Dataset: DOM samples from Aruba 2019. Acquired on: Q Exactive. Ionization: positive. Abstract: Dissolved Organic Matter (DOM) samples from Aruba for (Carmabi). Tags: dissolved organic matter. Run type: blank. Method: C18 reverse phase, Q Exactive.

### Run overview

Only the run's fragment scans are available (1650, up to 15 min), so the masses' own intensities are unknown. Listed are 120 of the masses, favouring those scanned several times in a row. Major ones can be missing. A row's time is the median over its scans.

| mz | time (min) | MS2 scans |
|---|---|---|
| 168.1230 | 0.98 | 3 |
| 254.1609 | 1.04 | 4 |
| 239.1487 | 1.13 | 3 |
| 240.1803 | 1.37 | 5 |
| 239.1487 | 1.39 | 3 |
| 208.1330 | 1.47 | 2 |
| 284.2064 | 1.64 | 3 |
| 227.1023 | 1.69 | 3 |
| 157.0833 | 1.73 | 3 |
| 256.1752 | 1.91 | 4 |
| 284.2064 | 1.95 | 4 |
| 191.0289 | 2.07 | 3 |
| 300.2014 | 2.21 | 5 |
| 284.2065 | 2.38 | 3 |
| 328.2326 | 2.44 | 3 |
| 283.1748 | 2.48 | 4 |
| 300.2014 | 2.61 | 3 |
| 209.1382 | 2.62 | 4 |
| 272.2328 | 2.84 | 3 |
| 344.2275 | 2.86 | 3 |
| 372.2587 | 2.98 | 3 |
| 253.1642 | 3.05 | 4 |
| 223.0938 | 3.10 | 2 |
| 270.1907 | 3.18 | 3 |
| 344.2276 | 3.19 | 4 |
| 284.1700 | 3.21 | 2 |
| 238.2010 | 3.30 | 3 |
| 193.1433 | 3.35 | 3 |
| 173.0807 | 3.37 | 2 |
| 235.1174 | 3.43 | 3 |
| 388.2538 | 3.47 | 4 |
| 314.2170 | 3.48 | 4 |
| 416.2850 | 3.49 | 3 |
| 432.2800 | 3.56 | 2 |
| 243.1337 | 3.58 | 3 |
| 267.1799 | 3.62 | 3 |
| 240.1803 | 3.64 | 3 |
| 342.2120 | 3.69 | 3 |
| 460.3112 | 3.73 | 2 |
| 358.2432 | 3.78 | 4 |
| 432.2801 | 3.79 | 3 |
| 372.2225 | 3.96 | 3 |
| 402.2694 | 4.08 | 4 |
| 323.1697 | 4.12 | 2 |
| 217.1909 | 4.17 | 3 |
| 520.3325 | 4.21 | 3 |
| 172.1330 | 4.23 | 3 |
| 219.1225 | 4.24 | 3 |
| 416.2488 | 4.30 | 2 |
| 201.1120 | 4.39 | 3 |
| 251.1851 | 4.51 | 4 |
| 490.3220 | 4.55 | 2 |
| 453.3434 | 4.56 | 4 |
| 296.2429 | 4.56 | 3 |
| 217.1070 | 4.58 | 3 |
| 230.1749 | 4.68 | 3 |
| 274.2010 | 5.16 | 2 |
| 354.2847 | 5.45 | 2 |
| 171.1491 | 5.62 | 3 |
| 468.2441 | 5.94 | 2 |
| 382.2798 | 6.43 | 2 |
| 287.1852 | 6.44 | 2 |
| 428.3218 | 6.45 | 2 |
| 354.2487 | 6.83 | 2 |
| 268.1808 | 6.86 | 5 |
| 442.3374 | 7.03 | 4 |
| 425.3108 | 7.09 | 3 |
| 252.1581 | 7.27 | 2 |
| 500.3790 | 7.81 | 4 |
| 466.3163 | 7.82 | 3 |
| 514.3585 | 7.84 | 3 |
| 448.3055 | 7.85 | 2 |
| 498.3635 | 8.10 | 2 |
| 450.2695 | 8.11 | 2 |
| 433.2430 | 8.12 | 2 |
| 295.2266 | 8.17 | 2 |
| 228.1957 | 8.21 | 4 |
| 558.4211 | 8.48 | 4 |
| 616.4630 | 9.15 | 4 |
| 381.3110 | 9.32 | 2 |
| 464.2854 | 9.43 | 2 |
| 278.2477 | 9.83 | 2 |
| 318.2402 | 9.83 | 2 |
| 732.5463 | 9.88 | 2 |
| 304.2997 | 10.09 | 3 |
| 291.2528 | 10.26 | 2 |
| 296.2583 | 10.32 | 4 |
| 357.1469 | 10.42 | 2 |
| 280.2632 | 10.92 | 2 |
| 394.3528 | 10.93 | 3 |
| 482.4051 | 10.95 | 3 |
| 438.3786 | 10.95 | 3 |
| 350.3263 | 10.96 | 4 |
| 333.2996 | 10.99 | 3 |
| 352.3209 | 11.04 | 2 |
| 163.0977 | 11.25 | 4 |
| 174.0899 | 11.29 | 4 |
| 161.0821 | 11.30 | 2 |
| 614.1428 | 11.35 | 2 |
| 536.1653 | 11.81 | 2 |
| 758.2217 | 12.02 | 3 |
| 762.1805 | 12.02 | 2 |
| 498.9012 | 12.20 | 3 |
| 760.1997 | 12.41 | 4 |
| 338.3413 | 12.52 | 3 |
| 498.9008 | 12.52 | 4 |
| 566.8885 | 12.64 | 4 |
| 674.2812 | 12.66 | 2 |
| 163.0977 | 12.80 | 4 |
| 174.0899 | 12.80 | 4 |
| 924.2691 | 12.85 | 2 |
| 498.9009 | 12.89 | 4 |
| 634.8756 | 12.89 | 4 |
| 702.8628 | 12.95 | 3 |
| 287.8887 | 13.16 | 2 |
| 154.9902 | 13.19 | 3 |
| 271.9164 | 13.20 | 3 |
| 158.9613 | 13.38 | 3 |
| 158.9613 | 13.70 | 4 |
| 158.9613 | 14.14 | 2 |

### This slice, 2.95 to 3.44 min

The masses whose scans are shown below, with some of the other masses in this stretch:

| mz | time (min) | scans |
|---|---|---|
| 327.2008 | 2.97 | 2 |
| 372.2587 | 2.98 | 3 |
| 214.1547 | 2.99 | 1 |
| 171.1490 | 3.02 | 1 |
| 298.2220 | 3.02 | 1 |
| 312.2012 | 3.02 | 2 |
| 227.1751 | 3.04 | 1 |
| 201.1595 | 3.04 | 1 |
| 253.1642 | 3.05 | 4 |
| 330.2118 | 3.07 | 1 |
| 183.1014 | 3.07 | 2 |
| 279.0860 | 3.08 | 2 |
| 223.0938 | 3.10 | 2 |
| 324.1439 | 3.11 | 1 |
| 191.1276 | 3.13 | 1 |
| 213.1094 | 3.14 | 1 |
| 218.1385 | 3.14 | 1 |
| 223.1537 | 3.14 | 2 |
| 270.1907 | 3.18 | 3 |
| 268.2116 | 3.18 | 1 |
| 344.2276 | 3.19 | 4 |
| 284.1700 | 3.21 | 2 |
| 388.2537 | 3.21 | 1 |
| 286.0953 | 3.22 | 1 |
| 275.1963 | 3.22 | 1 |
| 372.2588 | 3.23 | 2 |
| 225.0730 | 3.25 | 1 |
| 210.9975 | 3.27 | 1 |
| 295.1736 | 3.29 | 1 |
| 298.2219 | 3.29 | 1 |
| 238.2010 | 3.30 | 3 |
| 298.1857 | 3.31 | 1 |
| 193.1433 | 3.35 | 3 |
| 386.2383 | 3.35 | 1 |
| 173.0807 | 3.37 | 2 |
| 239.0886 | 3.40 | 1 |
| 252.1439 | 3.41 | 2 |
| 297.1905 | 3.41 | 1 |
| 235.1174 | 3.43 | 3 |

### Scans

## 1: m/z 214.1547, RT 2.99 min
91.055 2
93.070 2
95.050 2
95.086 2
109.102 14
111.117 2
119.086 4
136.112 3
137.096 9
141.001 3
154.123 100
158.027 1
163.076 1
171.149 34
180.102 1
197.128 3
C10H20N3O2+; most likely C10H19N3O2 as [M+H]+. No structure assigned. (p = 0.89).
Candidates for C10H19N3O2 [M+H]+, with the chance of each: 6-[(4S,5R)-5-methyl-2-oxoimidazolidin-4-yl]hexanamide, CC1NC(=O)NC1CCCCCC(N)=O, p=0.10; none of these, p=0.90
Annotated peaks: m/z 171.149 C9H19N2O+ (HNCO lost); m/z 154.123 C9H16NO+ (CH4N2O lost); m/z 137.096 C9H13O+ (CH7N3O lost); m/z 109.102 C8H13+

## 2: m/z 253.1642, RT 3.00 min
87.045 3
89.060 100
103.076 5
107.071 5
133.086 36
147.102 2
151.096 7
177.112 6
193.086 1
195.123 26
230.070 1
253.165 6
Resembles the [M+H]+ spectrum of Tetraethyleneglycol monobutyl ether (CCCCOCCOCCOCCOCCO, m/z 251.1853); the precursor differs by +O -CH2. So [M+H]+ of C11H24O6. Treat the relationship as a lead only.
Annotated peaks: m/z 253.165 precursor; m/z 195.123 C8H19O5+ (C3H6O lost); m/z 177.112 C8H17O4+ (C3H8O2 lost); m/z 151.096 C6H15O4+; m/z 147.102 C7H15O3+; m/z 133.086 C6H13O3+; m/z 107.071 C4H11O3+; m/z 103.076 C5H11O2+; m/z 89.060 C4H9O2+; m/z 87.045 C4H7O2+

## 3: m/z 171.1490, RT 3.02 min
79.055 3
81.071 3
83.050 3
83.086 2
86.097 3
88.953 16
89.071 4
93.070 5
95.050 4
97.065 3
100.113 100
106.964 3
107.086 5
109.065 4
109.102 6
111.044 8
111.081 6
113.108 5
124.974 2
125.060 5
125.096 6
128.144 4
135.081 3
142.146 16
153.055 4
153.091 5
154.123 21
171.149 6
Ion formula C9H19N2O+; adduct and structure open. (p = 0.94).
Annotated peaks: m/z 171.149 precursor; m/z 154.123 C9H16NO+ (NH3 lost); m/z 125.096 C8H13O+ (CH6N2 lost); m/z 113.108 C6H13N2+ (C3H6O lost); m/z 111.081 C7H11O+ (C2H8N2 lost); m/z 109.102 C8H13+ (CH6N2O lost); m/z 107.086 C8H11+; m/z 100.113 C6H14N+ (C3H5NO lost); m/z 93.070 C7H9+; m/z 89.071 C3H9N2O+ (C6H10 lost)

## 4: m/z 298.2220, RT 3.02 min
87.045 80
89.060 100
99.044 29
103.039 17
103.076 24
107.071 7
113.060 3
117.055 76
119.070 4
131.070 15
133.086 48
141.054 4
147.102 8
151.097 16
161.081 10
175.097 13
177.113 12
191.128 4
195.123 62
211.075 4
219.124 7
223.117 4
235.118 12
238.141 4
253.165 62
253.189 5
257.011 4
C13H32NO6+; most likely C13H28O6 as [M+NH4]+. No structure assigned. (p = 0.88).
Annotated peaks: m/z 253.165 C11H25O6+ (C2H7N lost); m/z 195.123 C8H19O5+; m/z 161.081 C7H13O4+; m/z 151.097 C6H15O4+; m/z 147.102 C7H15O3+; m/z 133.086 C6H13O3+; m/z 131.070 C6H11O3+; m/z 117.055 C5H9O3+; m/z 107.071 C4H11O3+; m/z 103.076 C5H11O2+; m/z 103.039 C4H7O3+; m/z 99.044 C5H7O2+; m/z 89.060 C4H9O2+; m/z 87.045 C4H7O2+

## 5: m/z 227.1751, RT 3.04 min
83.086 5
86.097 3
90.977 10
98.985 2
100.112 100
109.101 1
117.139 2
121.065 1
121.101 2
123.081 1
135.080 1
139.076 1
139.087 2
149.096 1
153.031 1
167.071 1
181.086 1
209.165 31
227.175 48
Ion formula C12H23N2O2+; adduct and structure open. (p = 1.00).
Annotated peaks: m/z 227.175 precursor; m/z 209.165 C12H21N2O+ (H2O lost); m/z 100.112 C6H14N+; m/z 83.086 C6H11+

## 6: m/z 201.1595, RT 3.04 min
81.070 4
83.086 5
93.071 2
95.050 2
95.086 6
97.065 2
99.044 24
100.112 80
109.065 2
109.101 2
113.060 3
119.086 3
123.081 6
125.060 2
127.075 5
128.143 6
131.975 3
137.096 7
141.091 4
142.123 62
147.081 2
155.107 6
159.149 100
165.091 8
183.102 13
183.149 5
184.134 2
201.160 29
Formula C10H20N2O2, ion [M+H]+. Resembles N,n'-diacetyl-1,6-diaminohexane (CC(=O)NCCCCCCNC(C)=O) but not peak for peak; possibly an isomer.
Annotated peaks: m/z 201.160 precursor; m/z 183.149 C10H19N2O+ (H2O lost); m/z 159.149 C8H19N2O+ (C2H2O lost); m/z 142.123 C8H16NO+ (C2H5NO lost); m/z 100.112 C6H14N+; m/z 83.086 C6H11+

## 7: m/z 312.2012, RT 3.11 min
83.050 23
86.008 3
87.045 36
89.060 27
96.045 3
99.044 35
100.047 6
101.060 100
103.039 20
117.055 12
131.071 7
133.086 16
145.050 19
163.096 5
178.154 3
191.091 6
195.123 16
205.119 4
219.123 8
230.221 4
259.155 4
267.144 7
C13H30NO7+; most likely C13H26O7 as [M+NH4]+. No structure assigned. (p = 0.96).
Candidates for C13H26O7 [M+NH4]+, with the chance of each: CC(=O)COCCOCCOCCOCCOCCO, p=0.23; none of these, p=0.77
Annotated peaks: m/z 267.144 C11H23O7+ (C2H7N lost); m/z 259.155 C13H23O5+ (2 H2O + NH3 lost); m/z 219.123 C10H19O5+; m/z 195.123 C8H19O5+; m/z 163.096 C7H15O4+; m/z 145.050 C6H9O4+; m/z 133.086 C6H13O3+; m/z 131.071 C6H11O3+; m/z 117.055 C5H9O3+; m/z 103.039 C4H7O3+; m/z 101.060 C5H9O2+; m/z 99.044 C5H7O2+; m/z 89.060 C4H9O2+; m/z 87.045 C4H7O2+; m/z 83.050 C5H7O+

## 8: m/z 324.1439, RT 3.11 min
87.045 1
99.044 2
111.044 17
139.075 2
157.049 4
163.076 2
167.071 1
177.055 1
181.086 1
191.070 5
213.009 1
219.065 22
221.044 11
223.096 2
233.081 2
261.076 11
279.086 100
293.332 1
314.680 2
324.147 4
Ion formula probably C16H22NO6+. (p = 0.83).
Annotated peaks: m/z 324.147 precursor; m/z 279.086 C14H15O6+ (C2H7N lost); m/z 261.076 C14H13O5+; m/z 221.044 C11H9O5+; m/z 219.065 C12H11O4+; m/z 191.070 C11H11O3+; m/z 157.049 C7H9O4+; m/z 111.044 C6H7O2+

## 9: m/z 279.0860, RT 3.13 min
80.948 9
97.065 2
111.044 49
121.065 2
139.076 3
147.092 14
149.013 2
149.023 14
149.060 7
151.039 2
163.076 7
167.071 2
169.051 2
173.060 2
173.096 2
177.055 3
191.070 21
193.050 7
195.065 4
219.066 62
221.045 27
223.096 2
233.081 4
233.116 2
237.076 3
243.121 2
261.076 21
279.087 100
Ion formula C14H15O6+; adduct and structure open. (p = 1.00).
Annotated peaks: m/z 279.087 precursor; m/z 261.076 C14H13O5+ (H2O lost); m/z 237.076 C12H13O5+ (C2H2O lost); m/z 233.081 C13H13O4+ (CH2O2 lost); m/z 221.045 C11H9O5+ (C3H6O lost); m/z 219.066 C12H11O4+ (C2H4O2 lost); m/z 195.065 C10H11O4+ (C4H4O2 lost); m/z 193.050 C10H9O4+ (C4H6O2 lost); m/z 191.070 C11H11O3+ (C3H4O3 lost); m/z 177.055 C10H9O3+; m/z 163.076 C10H11O2+; m/z 149.060 C9H9O2+; m/z 149.023 C8H5O3+; m/z 139.076 C8H11O2+; m/z 111.044 C6H7O2+

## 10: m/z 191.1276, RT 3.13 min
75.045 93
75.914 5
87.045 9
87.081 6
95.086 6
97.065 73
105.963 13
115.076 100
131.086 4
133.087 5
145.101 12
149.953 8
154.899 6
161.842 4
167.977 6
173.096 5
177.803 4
Ion formula C9H19O4+; adduct and structure open. (p = 1.00).
Annotated peaks: m/z 133.087 C6H13O3+ (C3H6O lost); m/z 115.076 C6H11O2+ (C3H8O2 lost); m/z 97.065 C6H9O+; m/z 95.086 C7H11+; m/z 87.081 C5H11O+; m/z 87.045 C4H7O2+; m/z 75.045 C3H7O2+

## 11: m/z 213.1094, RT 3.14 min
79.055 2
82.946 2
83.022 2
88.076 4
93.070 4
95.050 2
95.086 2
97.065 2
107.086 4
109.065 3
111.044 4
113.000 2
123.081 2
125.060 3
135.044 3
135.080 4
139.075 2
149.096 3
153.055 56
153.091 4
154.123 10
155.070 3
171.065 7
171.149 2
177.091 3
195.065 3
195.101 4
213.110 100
Ion formula C9H18NaO4+; adduct and structure open. This ion alone may not settle the call.

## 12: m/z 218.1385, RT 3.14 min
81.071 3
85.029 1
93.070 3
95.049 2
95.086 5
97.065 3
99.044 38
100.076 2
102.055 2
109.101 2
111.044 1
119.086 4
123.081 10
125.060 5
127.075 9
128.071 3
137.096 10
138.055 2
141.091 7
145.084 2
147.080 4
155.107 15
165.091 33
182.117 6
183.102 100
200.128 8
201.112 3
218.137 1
Ion formula C10H20NO4+; adduct and structure open. (p = 1.00).
Annotated peaks: m/z 218.137 precursor; m/z 200.128 C10H18NO3+ (H2O lost); m/z 183.102 C10H15O3+ (H2O + NH3 lost); m/z 182.117 C10H16NO2+ (2 H2O lost); m/z 165.091 C10H13O2+ (2 H2O + NH3 lost); m/z 155.107 C9H15O2+ (CH5NO2 lost); m/z 141.091 C8H13O2+ (C2H7NO2 lost); m/z 137.096 C9H13O+; m/z 127.075 C7H11O2+ (C3H9NO2 lost); m/z 125.060 C7H9O2+; m/z 123.081 C8H11O+; m/z 119.086 C9H11+; m/z 99.044 C5H7O2+; m/z 95.086 C7H11+

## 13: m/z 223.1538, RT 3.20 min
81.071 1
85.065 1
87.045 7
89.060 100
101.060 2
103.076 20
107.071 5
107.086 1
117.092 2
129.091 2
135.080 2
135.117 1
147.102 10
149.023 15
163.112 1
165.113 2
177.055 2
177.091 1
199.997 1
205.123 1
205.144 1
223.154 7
Ion formula C10H23O5+; adduct and structure open. (p = 1.00).
Annotated peaks: m/z 223.154 precursor; m/z 147.102 C7H15O3+ (C3H8O2 lost); m/z 107.071 C4H11O3+; m/z 103.076 C5H11O2+; m/z 89.060 C4H9O2+; m/z 87.045 C4H7O2+

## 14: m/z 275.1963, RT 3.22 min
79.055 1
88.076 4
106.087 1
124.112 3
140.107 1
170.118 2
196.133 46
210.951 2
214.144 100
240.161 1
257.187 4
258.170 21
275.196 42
Formula C13H26N2O4, ion [M+H]+. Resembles Adelmidrol (O=C(CCCCCCCC(=O)NCCO)NCCO) but not peak for peak; possibly an isomer.
Annotated peaks: m/z 275.196 precursor; m/z 258.170 C13H24NO4+ (NH3 lost); m/z 257.187 C13H25N2O3+ (H2O lost); m/z 214.144 C11H20NO3+ (C2H7NO lost); m/z 196.133 C11H18NO2+; m/z 170.118 C9H16NO2+; m/z 124.112 C8H14N+; m/z 79.055 C6H7+

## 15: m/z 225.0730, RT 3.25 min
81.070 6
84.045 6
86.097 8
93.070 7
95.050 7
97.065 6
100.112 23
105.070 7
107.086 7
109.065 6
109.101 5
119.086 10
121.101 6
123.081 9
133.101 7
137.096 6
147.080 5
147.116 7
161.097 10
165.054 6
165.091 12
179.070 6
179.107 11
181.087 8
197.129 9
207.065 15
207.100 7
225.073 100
By mass alone: 123.081 C8H11O+, 109.065 C7H9O+, 97.065 C6H9O+, 93.070 C7H9+, 81.070 C6H9+.

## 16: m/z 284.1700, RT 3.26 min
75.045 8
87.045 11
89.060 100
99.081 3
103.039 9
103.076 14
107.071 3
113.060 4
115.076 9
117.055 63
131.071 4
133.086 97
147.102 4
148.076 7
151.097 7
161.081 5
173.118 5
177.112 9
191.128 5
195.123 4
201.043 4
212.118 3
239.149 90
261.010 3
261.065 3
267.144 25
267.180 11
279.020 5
C11H26NO7+; most likely C11H22O7 as [M+NH4]+. No structure assigned. (p = 0.97).
Candidates for C11H22O7 [M+NH4]+, with the chance of each: O=COCCOCCOCCOCCOCCO (in silico), p=0.10; COC(=O)COCCOCCOCCOCCO, p=0.04; none of these, p=0.86
Annotated peaks: m/z 267.144 C11H23O7+ (NH3 lost); m/z 239.149 C10H23O6+ (CH3NO lost); m/z 195.123 C8H19O5+ (C3H7NO2 lost); m/z 191.128 C9H19O4+ (C2H7NO3 lost); m/z 177.112 C8H17O4+; m/z 173.118 C9H17O3+; m/z 151.097 C6H15O4+; m/z 147.102 C7H15O3+; m/z 133.086 C6H13O3+; m/z 131.071 C6H11O3+; m/z 117.055 C5H9O3+; m/z 115.076 C6H11O2+; m/z 103.076 C5H11O2+; m/z 103.039 C4H7O3+; m/z 89.060 C4H9O2+; m/z 87.045 C4H7O2+; m/z 75.045 C3H7O2+

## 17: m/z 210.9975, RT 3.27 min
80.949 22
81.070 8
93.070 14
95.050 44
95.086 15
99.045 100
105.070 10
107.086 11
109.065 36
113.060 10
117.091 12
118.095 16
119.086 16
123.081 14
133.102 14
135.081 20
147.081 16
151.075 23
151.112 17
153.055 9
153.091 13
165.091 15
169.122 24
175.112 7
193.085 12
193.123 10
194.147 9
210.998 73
Unassigned.

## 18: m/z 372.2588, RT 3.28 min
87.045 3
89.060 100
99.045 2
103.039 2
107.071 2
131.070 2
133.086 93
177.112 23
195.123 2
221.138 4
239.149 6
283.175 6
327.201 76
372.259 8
C16H38NO8+; most likely C16H34O8 as [M+NH4]+. No structure assigned. (p = 0.96). Likely class: Organooxygen compounds.
Candidates for C16H34O8 [M+NH4]+, with the chance of each: CCOCCOCCOCCOCCOCCOCCOCCO, p=0.20; none of these, p=0.80
Annotated peaks: m/z 372.259 precursor; m/z 327.201 C14H31O8+ (C2H7N lost); m/z 283.175 C12H27O7+ (C4H11NO lost); m/z 239.149 C10H23O6+; m/z 177.112 C8H17O4+; m/z 133.086 C6H13O3+; m/z 89.060 C4H9O2+

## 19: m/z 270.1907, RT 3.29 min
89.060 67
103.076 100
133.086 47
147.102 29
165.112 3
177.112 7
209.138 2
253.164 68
[M+NH4]+ of C11H24O6: 2,5,8,11,14-Pentaoxahexadecan-16-ol, COCCOCCOCCOCCOCCO. (p = 0.95).
Candidates for C11H24O6 [M+NH4]+, with the chance of each: 2,5,8,11,14-Pentaoxahexadecan-16-ol, COCCOCCOCCOCCOCCO, p=0.95; none of these, p=0.05
Annotated peaks: m/z 253.164 C11H25O6+ (NH3 lost); m/z 177.112 C8H17O4+; m/z 147.102 C7H15O3+ (piece *CCOCCOCCOC); m/z 133.086 C6H13O3+; m/z 103.076 C5H11O2+ (piece *CCOCCOC); m/z 89.060 C4H9O2+

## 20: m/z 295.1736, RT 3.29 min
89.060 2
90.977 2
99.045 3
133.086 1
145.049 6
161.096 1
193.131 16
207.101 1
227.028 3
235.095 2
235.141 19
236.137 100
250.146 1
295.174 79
Ion formula probably C12H24N4NaO3+. (p = 0.70).
Annotated peaks: m/z 295.174 precursor; m/z 236.137 C10H19N3NaO2+ (C2H5NO lost); m/z 235.141 C11H20N2NaO2+ (CH4N2O lost); m/z 193.131 C9H18N2NaO+

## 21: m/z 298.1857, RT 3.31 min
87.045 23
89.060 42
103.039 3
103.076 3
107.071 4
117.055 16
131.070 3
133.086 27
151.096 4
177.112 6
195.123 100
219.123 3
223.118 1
C12H28NO7+; most likely C12H24O7 as [M+NH4]+. No structure assigned. (p = 0.99).
Candidates for C12H24O7 [M+NH4]+, with the chance of each: O=CCOCCOCCOCCOCCOCCO, p=0.40; COC(=O)CCOCCOCCOCCOCCO, p=0.04; CC(C)(OCCOCCOCCOCCO)C(=O)O (in silico), p=0.03; none of these, p=0.53
Annotated peaks: m/z 195.123 C8H19O5+; m/z 177.112 C8H17O4+; m/z 151.096 C6H15O4+; m/z 133.086 C6H13O3+; m/z 117.055 C5H9O3+; m/z 89.060 C4H9O2+; m/z 87.045 C4H7O2+

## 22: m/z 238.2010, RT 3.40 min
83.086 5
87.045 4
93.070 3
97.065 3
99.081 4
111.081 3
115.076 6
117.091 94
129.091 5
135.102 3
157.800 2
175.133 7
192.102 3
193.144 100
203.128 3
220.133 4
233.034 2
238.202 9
Ion formula probably C11H28NO4+. (p = 0.67). Likely class: Organooxygen compounds.
Candidates for C11H24O4 [M+NH4]+, with the chance of each: 1-[1-(1-ethoxypropan-2-yloxy)propan-2-yloxy]propan-2-ol, CCOCC(C)OCC(C)OCC(C)O, p=0.13; 3-[3-(3-ethoxypropoxy)propoxy]propan-1-ol, CCOCCCOCCCOCCCO, p=0.05; none of these, p=0.82
Annotated peaks: m/z 238.202 precursor; m/z 193.144 C9H21O4+ (C2H7N lost); m/z 175.133 C9H19O3+; m/z 129.091 C7H13O2+; m/z 117.091 C6H13O2+; m/z 115.076 C6H11O2+; m/z 99.081 C6H11O+; m/z 83.086 C6H11+

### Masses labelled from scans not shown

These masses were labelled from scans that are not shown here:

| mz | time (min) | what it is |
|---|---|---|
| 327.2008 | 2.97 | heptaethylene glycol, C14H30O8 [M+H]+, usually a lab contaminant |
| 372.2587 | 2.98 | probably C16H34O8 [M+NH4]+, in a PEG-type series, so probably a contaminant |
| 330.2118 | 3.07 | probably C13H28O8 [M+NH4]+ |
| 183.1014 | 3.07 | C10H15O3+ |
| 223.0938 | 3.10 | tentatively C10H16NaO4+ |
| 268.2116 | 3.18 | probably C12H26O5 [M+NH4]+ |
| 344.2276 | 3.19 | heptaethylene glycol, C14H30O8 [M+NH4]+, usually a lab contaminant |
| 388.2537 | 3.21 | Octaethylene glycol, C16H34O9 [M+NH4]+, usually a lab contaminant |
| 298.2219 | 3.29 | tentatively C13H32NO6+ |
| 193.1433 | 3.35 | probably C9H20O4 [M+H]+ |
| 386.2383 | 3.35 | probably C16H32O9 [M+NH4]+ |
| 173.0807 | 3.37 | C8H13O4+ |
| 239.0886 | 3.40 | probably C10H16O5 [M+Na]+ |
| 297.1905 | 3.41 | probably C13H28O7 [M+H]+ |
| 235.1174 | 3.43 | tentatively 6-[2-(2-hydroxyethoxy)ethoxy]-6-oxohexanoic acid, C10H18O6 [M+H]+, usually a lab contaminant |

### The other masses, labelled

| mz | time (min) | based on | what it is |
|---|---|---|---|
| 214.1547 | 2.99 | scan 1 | probably C10H19N3O2 [M+H]+ |
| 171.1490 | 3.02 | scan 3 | C9H19N2O+ |
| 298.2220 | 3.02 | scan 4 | probably C13H28O6 [M+NH4]+ |
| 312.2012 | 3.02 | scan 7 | probably C13H26O7 [M+NH4]+ |
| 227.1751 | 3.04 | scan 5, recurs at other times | C12H23N2O2+ (perhaps background, or a peak's tail) |
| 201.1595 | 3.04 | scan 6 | tentatively N,n'-diacetyl-1,6-diaminohexane or an isomer, C10H20N2O2 [M+H]+ |
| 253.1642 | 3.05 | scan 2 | probably C11H24O6 [M+H]+ |
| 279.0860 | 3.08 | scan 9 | C14H15O6+ |
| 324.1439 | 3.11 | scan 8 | tentatively C16H22NO6+ |
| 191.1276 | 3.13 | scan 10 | C9H19O4+ |
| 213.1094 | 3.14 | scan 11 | probably C9H18NaO4+ |
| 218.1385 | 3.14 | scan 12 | C10H20NO4+ |
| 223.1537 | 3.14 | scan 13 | C10H23O5+ |
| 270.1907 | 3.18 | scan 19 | 2,5,8,11,14-Pentaoxahexadecan-16-ol, C11H24O6 [M+NH4]+, usually a lab contaminant |
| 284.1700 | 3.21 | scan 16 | probably C11H22O7 [M+NH4]+ |
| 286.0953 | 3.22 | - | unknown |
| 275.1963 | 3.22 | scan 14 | tentatively Adelmidrol or an isomer, C13H26N2O4 [M+H]+, usually a lab contaminant |
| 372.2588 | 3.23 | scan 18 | probably C16H34O8 [M+NH4]+, in a PEG-type series, so probably a contaminant |
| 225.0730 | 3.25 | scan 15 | unknown |
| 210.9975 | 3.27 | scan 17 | unknown |
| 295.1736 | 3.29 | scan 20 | tentatively C12H24N4NaO3+ |
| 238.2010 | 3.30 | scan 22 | tentatively C11H28NO4+ |
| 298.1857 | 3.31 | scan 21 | probably C12H24O7 [M+NH4]+ |
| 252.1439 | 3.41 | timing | probably [M+NH4]+ of the molecule that gives 235.1174 (C10H18O6), usually a lab contaminant |

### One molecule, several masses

- At 3.43 min, 2 masses probably come from one molecule, tentatively 6-[2-(2-hydroxyethoxy)ethoxy]-6-oxohexanoic acid (C10H18O6), usually a lab contaminant: 235.1174 [M+H]+ and 252.1439 [M+NH4]+.